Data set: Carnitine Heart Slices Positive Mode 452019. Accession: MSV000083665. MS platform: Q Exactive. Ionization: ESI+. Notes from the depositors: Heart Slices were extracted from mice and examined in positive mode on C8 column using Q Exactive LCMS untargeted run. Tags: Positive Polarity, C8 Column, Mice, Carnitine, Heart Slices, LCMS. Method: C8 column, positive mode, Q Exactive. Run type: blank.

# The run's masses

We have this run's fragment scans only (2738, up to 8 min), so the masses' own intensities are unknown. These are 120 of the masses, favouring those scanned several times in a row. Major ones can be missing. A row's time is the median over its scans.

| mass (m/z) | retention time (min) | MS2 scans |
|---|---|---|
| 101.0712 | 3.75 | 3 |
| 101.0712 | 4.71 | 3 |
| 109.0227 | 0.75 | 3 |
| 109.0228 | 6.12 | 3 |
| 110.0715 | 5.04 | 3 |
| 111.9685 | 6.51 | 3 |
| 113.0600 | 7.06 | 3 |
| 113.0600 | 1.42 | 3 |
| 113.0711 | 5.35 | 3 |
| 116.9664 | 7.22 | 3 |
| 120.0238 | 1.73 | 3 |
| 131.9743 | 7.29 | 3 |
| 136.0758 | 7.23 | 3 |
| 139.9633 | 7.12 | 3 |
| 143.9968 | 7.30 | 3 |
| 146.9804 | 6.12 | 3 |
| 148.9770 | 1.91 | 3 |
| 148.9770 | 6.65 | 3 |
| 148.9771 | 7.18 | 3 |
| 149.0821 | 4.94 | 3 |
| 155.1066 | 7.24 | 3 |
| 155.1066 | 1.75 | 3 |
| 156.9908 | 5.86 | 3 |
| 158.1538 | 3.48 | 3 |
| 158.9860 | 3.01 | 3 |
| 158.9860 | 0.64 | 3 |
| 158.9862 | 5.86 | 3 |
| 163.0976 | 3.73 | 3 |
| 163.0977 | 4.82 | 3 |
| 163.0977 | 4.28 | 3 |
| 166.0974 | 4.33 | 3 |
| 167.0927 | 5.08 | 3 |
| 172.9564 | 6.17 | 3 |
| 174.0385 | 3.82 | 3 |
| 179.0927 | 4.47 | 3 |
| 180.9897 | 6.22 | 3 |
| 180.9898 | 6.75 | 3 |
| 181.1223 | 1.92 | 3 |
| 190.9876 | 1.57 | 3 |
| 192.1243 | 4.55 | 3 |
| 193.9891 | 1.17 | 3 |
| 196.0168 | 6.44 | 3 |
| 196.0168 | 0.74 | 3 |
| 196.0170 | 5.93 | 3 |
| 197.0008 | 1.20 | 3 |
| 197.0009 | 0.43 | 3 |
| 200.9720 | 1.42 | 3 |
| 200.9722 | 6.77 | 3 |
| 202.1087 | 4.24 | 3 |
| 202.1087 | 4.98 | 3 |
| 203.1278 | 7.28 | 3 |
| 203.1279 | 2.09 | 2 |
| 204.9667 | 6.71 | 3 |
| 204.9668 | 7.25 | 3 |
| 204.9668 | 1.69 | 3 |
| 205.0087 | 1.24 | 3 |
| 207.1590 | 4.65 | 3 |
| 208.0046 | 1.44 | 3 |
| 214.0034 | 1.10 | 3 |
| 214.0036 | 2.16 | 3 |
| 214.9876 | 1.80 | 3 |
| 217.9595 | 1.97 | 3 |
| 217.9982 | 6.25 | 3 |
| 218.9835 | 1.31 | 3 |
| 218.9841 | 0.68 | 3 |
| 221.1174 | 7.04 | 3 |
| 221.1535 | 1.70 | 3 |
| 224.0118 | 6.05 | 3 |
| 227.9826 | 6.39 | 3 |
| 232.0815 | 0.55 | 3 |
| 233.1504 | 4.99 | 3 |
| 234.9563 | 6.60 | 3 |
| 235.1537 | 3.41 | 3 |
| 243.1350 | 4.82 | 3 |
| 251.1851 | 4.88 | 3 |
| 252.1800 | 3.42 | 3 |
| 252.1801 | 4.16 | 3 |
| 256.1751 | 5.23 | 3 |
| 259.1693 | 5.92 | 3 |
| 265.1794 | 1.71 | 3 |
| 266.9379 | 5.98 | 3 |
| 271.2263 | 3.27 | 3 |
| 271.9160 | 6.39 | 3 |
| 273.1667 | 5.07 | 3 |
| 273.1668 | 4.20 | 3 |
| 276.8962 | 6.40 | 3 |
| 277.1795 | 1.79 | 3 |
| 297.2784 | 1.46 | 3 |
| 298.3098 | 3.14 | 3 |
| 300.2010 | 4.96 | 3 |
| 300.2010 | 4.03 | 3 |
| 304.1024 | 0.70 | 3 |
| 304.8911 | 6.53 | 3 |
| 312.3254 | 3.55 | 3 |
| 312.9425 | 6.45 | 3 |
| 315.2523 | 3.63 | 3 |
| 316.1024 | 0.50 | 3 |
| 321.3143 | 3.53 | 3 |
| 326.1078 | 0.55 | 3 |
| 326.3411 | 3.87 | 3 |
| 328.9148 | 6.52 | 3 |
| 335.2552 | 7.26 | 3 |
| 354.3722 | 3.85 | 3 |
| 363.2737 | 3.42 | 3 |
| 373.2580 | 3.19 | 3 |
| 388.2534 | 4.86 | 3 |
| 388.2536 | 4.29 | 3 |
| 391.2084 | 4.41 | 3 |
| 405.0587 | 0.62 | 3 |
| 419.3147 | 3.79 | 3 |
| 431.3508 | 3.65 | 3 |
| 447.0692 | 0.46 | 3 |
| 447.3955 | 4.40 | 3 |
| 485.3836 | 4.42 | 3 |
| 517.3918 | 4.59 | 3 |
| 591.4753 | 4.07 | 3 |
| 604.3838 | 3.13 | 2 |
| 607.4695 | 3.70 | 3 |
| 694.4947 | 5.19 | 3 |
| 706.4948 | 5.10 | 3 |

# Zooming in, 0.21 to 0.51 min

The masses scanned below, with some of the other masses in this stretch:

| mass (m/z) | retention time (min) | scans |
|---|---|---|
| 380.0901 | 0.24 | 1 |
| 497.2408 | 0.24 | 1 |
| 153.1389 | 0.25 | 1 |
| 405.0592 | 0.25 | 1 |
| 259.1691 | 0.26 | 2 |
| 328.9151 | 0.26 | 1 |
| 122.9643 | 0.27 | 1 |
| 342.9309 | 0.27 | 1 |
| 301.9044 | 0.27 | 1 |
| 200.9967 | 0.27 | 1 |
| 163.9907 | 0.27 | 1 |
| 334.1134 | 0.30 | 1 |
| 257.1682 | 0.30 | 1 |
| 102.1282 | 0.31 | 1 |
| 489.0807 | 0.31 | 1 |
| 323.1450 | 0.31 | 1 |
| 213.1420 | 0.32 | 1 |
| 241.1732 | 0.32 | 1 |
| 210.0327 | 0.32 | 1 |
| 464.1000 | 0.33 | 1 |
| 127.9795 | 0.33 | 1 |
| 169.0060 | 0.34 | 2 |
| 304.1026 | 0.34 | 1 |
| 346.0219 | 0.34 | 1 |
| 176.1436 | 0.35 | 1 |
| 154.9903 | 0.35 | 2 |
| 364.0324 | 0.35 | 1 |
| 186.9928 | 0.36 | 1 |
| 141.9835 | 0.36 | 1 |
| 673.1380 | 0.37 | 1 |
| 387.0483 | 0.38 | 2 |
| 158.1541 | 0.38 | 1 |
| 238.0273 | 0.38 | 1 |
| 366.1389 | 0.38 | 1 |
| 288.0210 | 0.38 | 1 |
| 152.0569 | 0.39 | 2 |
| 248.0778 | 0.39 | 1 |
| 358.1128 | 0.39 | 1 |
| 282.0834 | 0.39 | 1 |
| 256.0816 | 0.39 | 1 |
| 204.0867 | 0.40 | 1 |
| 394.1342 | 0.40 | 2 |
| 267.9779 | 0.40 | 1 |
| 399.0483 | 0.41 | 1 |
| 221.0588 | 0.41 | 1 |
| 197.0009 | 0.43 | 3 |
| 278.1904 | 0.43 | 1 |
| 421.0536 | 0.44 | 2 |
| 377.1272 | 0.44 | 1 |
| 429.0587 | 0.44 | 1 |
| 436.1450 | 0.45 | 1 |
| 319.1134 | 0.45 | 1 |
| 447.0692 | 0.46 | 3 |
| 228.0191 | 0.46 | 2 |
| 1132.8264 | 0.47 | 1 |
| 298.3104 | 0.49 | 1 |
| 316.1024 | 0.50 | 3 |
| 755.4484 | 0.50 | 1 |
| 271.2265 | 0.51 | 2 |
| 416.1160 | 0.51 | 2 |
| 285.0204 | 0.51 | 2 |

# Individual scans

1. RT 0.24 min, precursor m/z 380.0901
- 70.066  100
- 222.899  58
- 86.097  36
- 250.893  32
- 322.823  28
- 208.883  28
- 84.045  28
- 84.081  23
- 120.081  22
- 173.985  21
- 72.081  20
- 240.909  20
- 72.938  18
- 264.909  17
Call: Fragments with one fitting formula: 120.081 C8H10N+, 86.097 C5H12N+, 84.081 C5H10N+, 84.045 C4H6NO+, 72.081 C4H10N+, 70.066 C4H8N+. No formula scored well. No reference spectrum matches.

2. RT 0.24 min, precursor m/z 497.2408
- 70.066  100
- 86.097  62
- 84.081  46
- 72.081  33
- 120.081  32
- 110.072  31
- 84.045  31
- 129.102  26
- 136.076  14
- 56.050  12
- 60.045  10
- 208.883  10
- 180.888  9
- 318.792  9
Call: Fragments with one fitting formula: 136.076 C8H10NO+, 129.102 C6H13N2O+, 120.081 C8H10N+, 110.072 C5H8N3+, 86.097 C5H12N+, 84.081 C5H10N+, 84.045 C4H6NO+, 72.081 C4H10N+, 70.066 C4H8N+, 60.045 C2H6NO+. No formula scored well. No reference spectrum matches.

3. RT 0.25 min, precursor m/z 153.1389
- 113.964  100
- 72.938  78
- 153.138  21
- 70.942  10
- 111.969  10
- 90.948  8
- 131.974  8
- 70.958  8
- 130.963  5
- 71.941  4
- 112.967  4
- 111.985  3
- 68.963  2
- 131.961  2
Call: Ion formula probably C9H17N2+. Another ion of the same compound would help confirm this. Some main peaks are unassigned, so the spectrum may be mixed.

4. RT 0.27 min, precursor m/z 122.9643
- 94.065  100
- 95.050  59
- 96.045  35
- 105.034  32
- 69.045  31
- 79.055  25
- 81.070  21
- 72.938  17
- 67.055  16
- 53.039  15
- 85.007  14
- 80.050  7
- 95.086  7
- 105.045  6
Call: No formula scored well. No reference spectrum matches.

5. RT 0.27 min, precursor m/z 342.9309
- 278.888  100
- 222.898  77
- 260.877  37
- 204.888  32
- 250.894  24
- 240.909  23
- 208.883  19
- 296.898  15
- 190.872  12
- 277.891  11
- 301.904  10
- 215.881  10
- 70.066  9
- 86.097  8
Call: Reads as inorganic or metal-containing ion.

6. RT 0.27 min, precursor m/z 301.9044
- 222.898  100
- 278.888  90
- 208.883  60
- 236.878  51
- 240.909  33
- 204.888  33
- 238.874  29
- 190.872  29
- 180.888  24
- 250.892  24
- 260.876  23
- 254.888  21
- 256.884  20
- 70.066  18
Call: Mass differences fit CH3NO to 256.884. Fragments with one fitting formula: 70.066 C4H8N+. No formula scored well. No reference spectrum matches.

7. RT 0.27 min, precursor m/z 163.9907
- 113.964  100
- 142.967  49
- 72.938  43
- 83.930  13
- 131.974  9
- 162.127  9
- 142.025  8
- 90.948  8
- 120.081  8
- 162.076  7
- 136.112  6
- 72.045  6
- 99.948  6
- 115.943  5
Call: No formula scored well. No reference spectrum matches.

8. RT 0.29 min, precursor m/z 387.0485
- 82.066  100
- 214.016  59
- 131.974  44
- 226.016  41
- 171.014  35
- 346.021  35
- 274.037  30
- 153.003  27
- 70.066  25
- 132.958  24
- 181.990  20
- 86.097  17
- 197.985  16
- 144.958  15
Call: Fragments with one fitting formula: 86.097 C5H12N+, 82.066 C5H8N+, 70.066 C4H8N+. No formula scored well. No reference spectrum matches.

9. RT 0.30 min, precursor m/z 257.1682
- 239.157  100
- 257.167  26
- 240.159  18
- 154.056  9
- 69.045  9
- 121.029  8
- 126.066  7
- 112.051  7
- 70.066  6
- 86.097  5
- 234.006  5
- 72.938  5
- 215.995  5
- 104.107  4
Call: Mass differences fit H2O to 239.157. Candidate ion formulas, none certain: C13H25N2OS+ 0.71. The first would be C13H24N2OS as [M+H]+. Under C13H25N2OS+: assigned product ions: 239.157 C13H23N2S+, 104.107 C5H14NO+, 86.097 C5H12N+, 70.066 C4H8N+, 69.045 C3H5N2+. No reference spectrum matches.

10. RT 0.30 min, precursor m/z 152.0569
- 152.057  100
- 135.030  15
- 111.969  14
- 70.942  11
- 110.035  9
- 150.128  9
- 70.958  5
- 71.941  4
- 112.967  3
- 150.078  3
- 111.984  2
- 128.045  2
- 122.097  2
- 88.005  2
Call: The ion is C5H6N5O+.

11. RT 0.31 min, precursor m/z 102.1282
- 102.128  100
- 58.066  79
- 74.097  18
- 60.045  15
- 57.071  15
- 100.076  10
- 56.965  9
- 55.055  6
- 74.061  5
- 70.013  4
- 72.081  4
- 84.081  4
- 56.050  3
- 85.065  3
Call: [M+H]+ of C6H15N; best candidate, uncertain: Triethylamine, CCN(CC)CC. Class: Organonitrogen compounds.
Annotated peaks:
- 55.055: C4H7+
- 57.071: C4H9+ loss of C2H7N
- 58.066: C3H8N+ loss of C3H8
- 72.081: C4H10N+ loss of C2H6
- 74.097: C4H12N+ loss of C2H4
- 102.128: precursor
Ranked candidates for C6H15N [M+H]+:
- Triethylamine, CCN(CC)CC: 54%
- none of these: 46%

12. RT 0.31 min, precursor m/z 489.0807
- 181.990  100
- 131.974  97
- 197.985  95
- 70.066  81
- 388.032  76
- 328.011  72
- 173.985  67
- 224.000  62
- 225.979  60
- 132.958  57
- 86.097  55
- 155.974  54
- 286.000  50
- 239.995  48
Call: Fragments with one fitting formula: 86.097 C5H12N+, 70.066 C4H8N+. No formula scored well. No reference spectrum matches.

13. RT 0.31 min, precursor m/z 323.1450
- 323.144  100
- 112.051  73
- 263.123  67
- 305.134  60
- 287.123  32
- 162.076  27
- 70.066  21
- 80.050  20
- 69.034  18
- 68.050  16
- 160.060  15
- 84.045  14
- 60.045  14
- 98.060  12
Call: Ion formula probably C12H23N2O8+.
Annotated peaks:
- 60.045: C2H6NO+
- 68.050: C4H6N+
- 69.034: C4H5O+
- 70.066: C4H8N+
- 80.050: C5H6N+
- 84.045: C4H6NO+
- 98.060: C5H8NO+
- 160.060: C6H10NO4+
- 162.076: C6H12NO4+
- 263.123: C10H19N2O6+ loss of C2H4O2
- 287.123: C12H19N2O6+ loss of 2 H2O
- 305.134: C12H21N2O7+ loss of H2O
- 323.144: precursor

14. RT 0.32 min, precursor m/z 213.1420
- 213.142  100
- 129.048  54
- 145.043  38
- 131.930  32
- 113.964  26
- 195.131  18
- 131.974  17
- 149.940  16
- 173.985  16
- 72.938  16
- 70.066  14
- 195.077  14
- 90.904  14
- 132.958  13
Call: Mass differences fit H2O to 195.131. Fragments with one fitting formula: 70.066 C4H8N+. No formula scored well. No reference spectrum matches.

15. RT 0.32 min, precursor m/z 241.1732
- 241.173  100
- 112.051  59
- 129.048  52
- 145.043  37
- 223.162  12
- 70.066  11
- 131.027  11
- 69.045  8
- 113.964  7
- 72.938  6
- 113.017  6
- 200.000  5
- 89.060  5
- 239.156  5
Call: Mass differences fit H2O to 223.162. Fragments with one fitting formula: 70.066 C4H8N+, 69.045 C3H5N2+. No formula scored well. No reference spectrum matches.

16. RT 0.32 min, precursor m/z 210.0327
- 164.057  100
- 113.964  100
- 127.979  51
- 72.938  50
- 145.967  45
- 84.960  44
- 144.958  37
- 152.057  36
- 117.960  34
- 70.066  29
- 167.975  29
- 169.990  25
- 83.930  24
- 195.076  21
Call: No formula scored well. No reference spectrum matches.

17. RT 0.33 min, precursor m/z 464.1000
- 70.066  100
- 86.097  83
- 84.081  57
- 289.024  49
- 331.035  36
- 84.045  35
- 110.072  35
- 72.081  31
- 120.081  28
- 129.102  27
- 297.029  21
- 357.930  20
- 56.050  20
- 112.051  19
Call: Fragments with one fitting formula: 129.102 C6H13N2O+, 120.081 C8H10N+, 112.051 C4H6N3O+, 110.072 C5H8N3+, 86.097 C5H12N+, 84.081 C5H10N+, 84.045 C4H6NO+, 72.081 C4H10N+, 70.066 C4H8N+. Candidate ion formulas, none certain: C24H19ClN3O5+ 0.08. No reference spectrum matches.

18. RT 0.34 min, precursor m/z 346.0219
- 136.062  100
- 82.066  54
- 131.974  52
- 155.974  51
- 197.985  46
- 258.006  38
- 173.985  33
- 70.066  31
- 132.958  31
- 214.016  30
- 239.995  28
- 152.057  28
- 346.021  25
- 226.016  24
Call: Probably not a sample metabolite as such: iron adduct ion, FeC11H16NO8+.

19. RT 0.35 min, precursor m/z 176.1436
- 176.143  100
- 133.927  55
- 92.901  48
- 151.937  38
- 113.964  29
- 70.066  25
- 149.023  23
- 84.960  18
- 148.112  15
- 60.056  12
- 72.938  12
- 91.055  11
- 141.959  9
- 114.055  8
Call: Ion formula probably C12H18N+. Another ion of the same compound would help confirm this. Some main peaks are unassigned, so the spectrum may be mixed.

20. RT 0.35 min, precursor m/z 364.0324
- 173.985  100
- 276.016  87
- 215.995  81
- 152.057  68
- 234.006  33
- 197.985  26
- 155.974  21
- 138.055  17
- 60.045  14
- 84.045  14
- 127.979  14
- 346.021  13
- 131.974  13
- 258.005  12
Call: Probably not a sample metabolite as such: iron adduct ion, FeC11H18NO9+.

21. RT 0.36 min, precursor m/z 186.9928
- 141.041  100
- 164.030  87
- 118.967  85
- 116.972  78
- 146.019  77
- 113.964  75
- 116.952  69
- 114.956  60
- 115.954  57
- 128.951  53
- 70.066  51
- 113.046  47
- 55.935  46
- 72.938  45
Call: Reads as inorganic or metal-containing ion.

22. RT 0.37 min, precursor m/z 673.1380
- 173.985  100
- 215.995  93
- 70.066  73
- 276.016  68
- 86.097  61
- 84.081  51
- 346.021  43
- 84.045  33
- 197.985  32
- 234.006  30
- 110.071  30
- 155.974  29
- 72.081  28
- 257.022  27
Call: Fragments with one fitting formula: 110.071 C5H8N3+, 86.097 C5H12N+, 84.081 C5H10N+, 84.045 C4H6NO+, 72.081 C4H10N+, 70.066 C4H8N+. No formula scored well. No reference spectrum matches.

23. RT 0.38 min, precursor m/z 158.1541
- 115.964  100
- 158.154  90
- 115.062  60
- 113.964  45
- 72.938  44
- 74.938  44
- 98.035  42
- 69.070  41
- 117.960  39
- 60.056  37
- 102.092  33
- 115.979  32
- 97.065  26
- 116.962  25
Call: Ion formula probably C9H20NO+. Some main peaks are unassigned, so the spectrum may be mixed.

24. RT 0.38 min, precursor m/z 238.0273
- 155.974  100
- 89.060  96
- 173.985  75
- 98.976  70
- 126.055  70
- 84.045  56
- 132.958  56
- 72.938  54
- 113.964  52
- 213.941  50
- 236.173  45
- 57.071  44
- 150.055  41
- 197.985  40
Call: Fragments with one fitting formula: 126.055 C6H8NO2+, 84.045 C4H6NO+. No formula scored well. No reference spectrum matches.

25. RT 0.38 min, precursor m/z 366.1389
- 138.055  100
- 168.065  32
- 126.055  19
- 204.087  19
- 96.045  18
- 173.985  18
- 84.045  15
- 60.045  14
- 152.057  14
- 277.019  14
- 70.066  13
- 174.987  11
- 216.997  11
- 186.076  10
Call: Likely Gal.beta.1-4GlcNAc, CC(=O)NC1C(O)OC(CO)C(OC2OC(CO)C(O)C(O)C2O)C1O or a close isomer (C14H25NO11, [M+H-H2O]+).
Annotated peaks:
- 60.045: C2H6NO+
- 70.066: C4H8N+
- 84.045: C4H6NO+
- 96.045: C5H6NO+
- 126.055: C6H8NO2+
- 138.055: C7H8NO2+
- 168.065: C8H10NO3+
- 174.987: C5H3O7+
- 186.076: C8H12NO4+
- 204.087: C8H14NO5+
Ranked candidates for C14H25NO11 [M+H-H2O]+:
- Gal.beta.1-4GlcNAc, CC(=O)NC1C(O)OC(CO)C(OC2OC(CO)C(O)C(O)C2O)C1O: 27%
- beta-Galf-(1->4)-GlcpNAc, CC(=O)NC1C(O)OC(CO)C(OC2OC(C(O)CO)C(O)C2O)C1O: 9%
- Glycan Lacto-N-biose, CC(=O)NC1C(O)OC(CO)C(O)C1OC1OC(CO)C(O)C(O)C1O: 5%
- CC(=O)NC1C(O)OC(CO)C(OC2(CO)OC(CO)C(O)C2O)C1O: 3%
- beta-Galp-(1->6)-GlcNAcp, CC(=O)NC1C(O)OC(COC2OC(CO)C(O)C(O)C2O)C(O)C1O: 3%
- none of these: 53%

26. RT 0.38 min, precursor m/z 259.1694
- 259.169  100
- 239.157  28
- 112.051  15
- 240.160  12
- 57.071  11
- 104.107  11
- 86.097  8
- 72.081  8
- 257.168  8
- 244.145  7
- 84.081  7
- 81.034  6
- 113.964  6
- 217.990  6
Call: Fragments with one fitting formula: 86.097 C5H12N+, 84.081 C5H10N+, 81.034 C5H5O+, 72.081 C4H10N+, 57.071 C4H9+. No formula scored well. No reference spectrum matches.

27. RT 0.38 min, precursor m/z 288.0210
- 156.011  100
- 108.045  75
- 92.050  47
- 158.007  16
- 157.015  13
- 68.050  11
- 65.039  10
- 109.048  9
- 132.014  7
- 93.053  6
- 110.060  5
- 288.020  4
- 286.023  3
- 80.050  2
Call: [M+H]+ of C10H10ClN3O3S; best candidate, uncertain: Cc1onc(NS(=O)(=O)c2ccc(N)cc2)c1Cl.
Annotated peaks:
- 65.039: C5H5+
- 68.050: C4H6N+
- 92.050: C6H6N+
- 108.045: C6H6NO+
- 110.060: C6H8NO+
- 156.011: C6H6NO2S+
- 288.020: precursor
Ranked candidates for C10H10ClN3O3S [M+H]+:
- Cc1onc(NS(=O)(=O)c2ccc(N)cc2)c1Cl: 67%
- none of these: 33%

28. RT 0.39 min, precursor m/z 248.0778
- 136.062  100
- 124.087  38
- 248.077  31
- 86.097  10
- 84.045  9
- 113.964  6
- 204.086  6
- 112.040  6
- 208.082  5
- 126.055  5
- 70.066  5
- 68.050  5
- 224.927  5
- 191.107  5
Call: Candidate ion formulas, none certain: C10H10N5O3+ 0.65. The first would be C10H9N5O3 as [M+H]+. Under C10H10N5O3+: fragment formulas: 136.062 C5H6N5+, 126.055 C6H8NO2+, 112.040 C5H6NO2+, 84.045 C4H6NO+, 68.050 C4H6N+. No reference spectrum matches.

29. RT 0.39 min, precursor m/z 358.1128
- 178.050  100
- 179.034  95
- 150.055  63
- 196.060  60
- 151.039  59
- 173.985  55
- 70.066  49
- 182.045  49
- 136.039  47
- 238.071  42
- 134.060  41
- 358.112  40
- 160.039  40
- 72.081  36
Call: The ion is C15H20NO9+.
Annotated peaks:
- 70.066: C4H8N+
- 72.081: C4H10N+
- 134.060: C8H8NO+
- 136.039: C7H6NO2+
- 150.055: C8H8NO2+
- 151.039: C8H7O3+
- 160.039: C9H6NO2+
- 178.050: C9H8NO3+
- 179.034: C9H7O4+
- 182.045: C8H8NO4+
- 196.060: C9H10NO4+
- 238.071: C11H12NO5+
- 358.112: precursor

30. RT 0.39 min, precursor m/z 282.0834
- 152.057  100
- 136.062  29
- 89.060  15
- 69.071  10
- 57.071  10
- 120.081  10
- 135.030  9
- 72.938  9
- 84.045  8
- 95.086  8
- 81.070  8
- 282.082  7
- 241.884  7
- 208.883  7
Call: Fragments with one fitting formula: 136.062 C5H6N5+, 135.030 C5H3N4O+, 120.081 C8H10N+, 95.086 C7H11+, 89.060 C4H9O2+, 84.045 C4H6NO+, 81.070 C6H9+, 69.071 C5H9+, 57.071 C4H9+. Candidate ion formulas, none certain: C10H12N5O5+ 0.36. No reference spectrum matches.

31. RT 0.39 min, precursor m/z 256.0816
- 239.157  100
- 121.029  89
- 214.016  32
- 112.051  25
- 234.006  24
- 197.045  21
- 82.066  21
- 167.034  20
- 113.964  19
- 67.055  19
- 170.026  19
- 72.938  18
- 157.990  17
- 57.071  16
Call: The ion is C11H14NO6+. Another ion of the same compound would help confirm this.
Annotated peaks:
- 57.071: C4H9+
- 67.055: C5H7+
- 82.066: C5H8N+
- 121.029: C7H5O2+
- 167.034: C8H7O4+ loss of C3H7NO2
- 197.045: C9H9O5+ loss of C2H5NO

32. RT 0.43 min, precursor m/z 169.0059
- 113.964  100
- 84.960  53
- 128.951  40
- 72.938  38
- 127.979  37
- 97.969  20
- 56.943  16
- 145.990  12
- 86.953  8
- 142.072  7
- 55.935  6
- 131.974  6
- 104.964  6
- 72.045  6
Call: Reads as inorganic or metal-containing ion.

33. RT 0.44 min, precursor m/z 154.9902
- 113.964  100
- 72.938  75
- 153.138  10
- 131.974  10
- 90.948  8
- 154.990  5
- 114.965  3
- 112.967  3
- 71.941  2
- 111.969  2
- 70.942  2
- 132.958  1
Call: Reads as inorganic or metal-containing ion.

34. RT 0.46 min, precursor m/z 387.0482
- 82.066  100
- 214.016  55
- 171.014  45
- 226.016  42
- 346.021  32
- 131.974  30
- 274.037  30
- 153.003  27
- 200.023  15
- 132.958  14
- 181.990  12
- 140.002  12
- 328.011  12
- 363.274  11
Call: Fragments with one fitting formula: 82.066 C5H8N+. No formula scored well. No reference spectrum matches.

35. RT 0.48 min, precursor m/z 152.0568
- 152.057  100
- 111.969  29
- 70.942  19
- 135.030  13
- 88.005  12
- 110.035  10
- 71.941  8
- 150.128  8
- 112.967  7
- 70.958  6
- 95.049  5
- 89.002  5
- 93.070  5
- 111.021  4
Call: Ion formula probably C5H6N5O+.

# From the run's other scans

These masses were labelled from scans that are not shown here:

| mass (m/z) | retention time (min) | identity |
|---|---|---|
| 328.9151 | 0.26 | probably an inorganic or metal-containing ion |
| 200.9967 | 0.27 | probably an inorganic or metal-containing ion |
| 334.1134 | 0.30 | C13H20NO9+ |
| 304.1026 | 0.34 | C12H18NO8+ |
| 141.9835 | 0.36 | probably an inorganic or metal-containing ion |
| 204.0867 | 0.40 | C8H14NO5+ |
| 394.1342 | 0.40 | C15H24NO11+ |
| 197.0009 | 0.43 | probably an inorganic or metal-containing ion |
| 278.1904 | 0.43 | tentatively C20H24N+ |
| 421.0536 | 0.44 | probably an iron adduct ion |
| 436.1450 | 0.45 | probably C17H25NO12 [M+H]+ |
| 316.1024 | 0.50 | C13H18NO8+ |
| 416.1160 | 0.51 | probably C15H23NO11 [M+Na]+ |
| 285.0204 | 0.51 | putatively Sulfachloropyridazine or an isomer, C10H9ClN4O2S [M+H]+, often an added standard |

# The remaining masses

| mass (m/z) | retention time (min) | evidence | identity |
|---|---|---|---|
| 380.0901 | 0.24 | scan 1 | unknown |
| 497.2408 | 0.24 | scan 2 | unknown |
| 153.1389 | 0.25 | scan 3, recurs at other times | tentatively C9H17N2+ (the spectrum may be mixed) (perhaps background, or a peak's tail) |
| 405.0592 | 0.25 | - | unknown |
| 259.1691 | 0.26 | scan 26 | unknown |
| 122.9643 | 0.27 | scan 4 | unknown |
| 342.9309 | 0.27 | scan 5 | probably an inorganic or metal-containing ion |
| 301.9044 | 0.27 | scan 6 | unknown |
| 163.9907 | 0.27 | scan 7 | unknown |
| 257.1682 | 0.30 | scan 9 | unknown |
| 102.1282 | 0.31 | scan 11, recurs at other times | tentatively Triethylamine, C6H15N [M+H]+, usually a lab contaminant (perhaps background, or a peak's tail) |
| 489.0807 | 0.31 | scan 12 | unknown |
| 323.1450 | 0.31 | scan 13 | tentatively C12H23N2O8+ |
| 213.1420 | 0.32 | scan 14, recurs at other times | unknown (perhaps background, or a peak's tail) |
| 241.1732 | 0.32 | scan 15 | unknown |
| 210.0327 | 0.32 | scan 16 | unknown |
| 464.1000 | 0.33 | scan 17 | unknown |
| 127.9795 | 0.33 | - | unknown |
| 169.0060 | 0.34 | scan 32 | probably an inorganic or metal-containing ion |
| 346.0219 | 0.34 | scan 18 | probably an iron adduct ion |
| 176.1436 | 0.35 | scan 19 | tentatively C12H18N+ (the spectrum may be mixed) |
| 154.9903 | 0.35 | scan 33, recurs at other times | probably an inorganic or metal-containing ion (perhaps background, or a peak's tail) |
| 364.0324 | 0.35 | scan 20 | probably an iron adduct ion |
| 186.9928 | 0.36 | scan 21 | probably an inorganic or metal-containing ion |
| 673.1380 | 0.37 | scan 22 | unknown |
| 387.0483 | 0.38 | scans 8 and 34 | unknown |
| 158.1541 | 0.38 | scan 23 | tentatively C9H20NO+ (the spectrum may be mixed) |
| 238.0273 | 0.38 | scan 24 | unknown |
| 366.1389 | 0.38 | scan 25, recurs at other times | likely Gal.beta.1-4GlcNAc or an isomer, C14H25NO11 [M+H-H2O]+ (perhaps background, or a peak's tail) |
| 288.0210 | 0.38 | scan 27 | tentatively Cc1onc(NS(=O)(=O)c2ccc(N)cc2)c1Cl, C10H10ClN3O3S [M+H]+, often an added standard |
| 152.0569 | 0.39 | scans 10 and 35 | probably C5H6N5O+ |
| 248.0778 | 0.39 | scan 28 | unknown |
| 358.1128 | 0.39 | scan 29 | C15H20NO9+ |
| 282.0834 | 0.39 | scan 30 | unknown |
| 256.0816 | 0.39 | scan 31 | probably C11H14NO6+ |
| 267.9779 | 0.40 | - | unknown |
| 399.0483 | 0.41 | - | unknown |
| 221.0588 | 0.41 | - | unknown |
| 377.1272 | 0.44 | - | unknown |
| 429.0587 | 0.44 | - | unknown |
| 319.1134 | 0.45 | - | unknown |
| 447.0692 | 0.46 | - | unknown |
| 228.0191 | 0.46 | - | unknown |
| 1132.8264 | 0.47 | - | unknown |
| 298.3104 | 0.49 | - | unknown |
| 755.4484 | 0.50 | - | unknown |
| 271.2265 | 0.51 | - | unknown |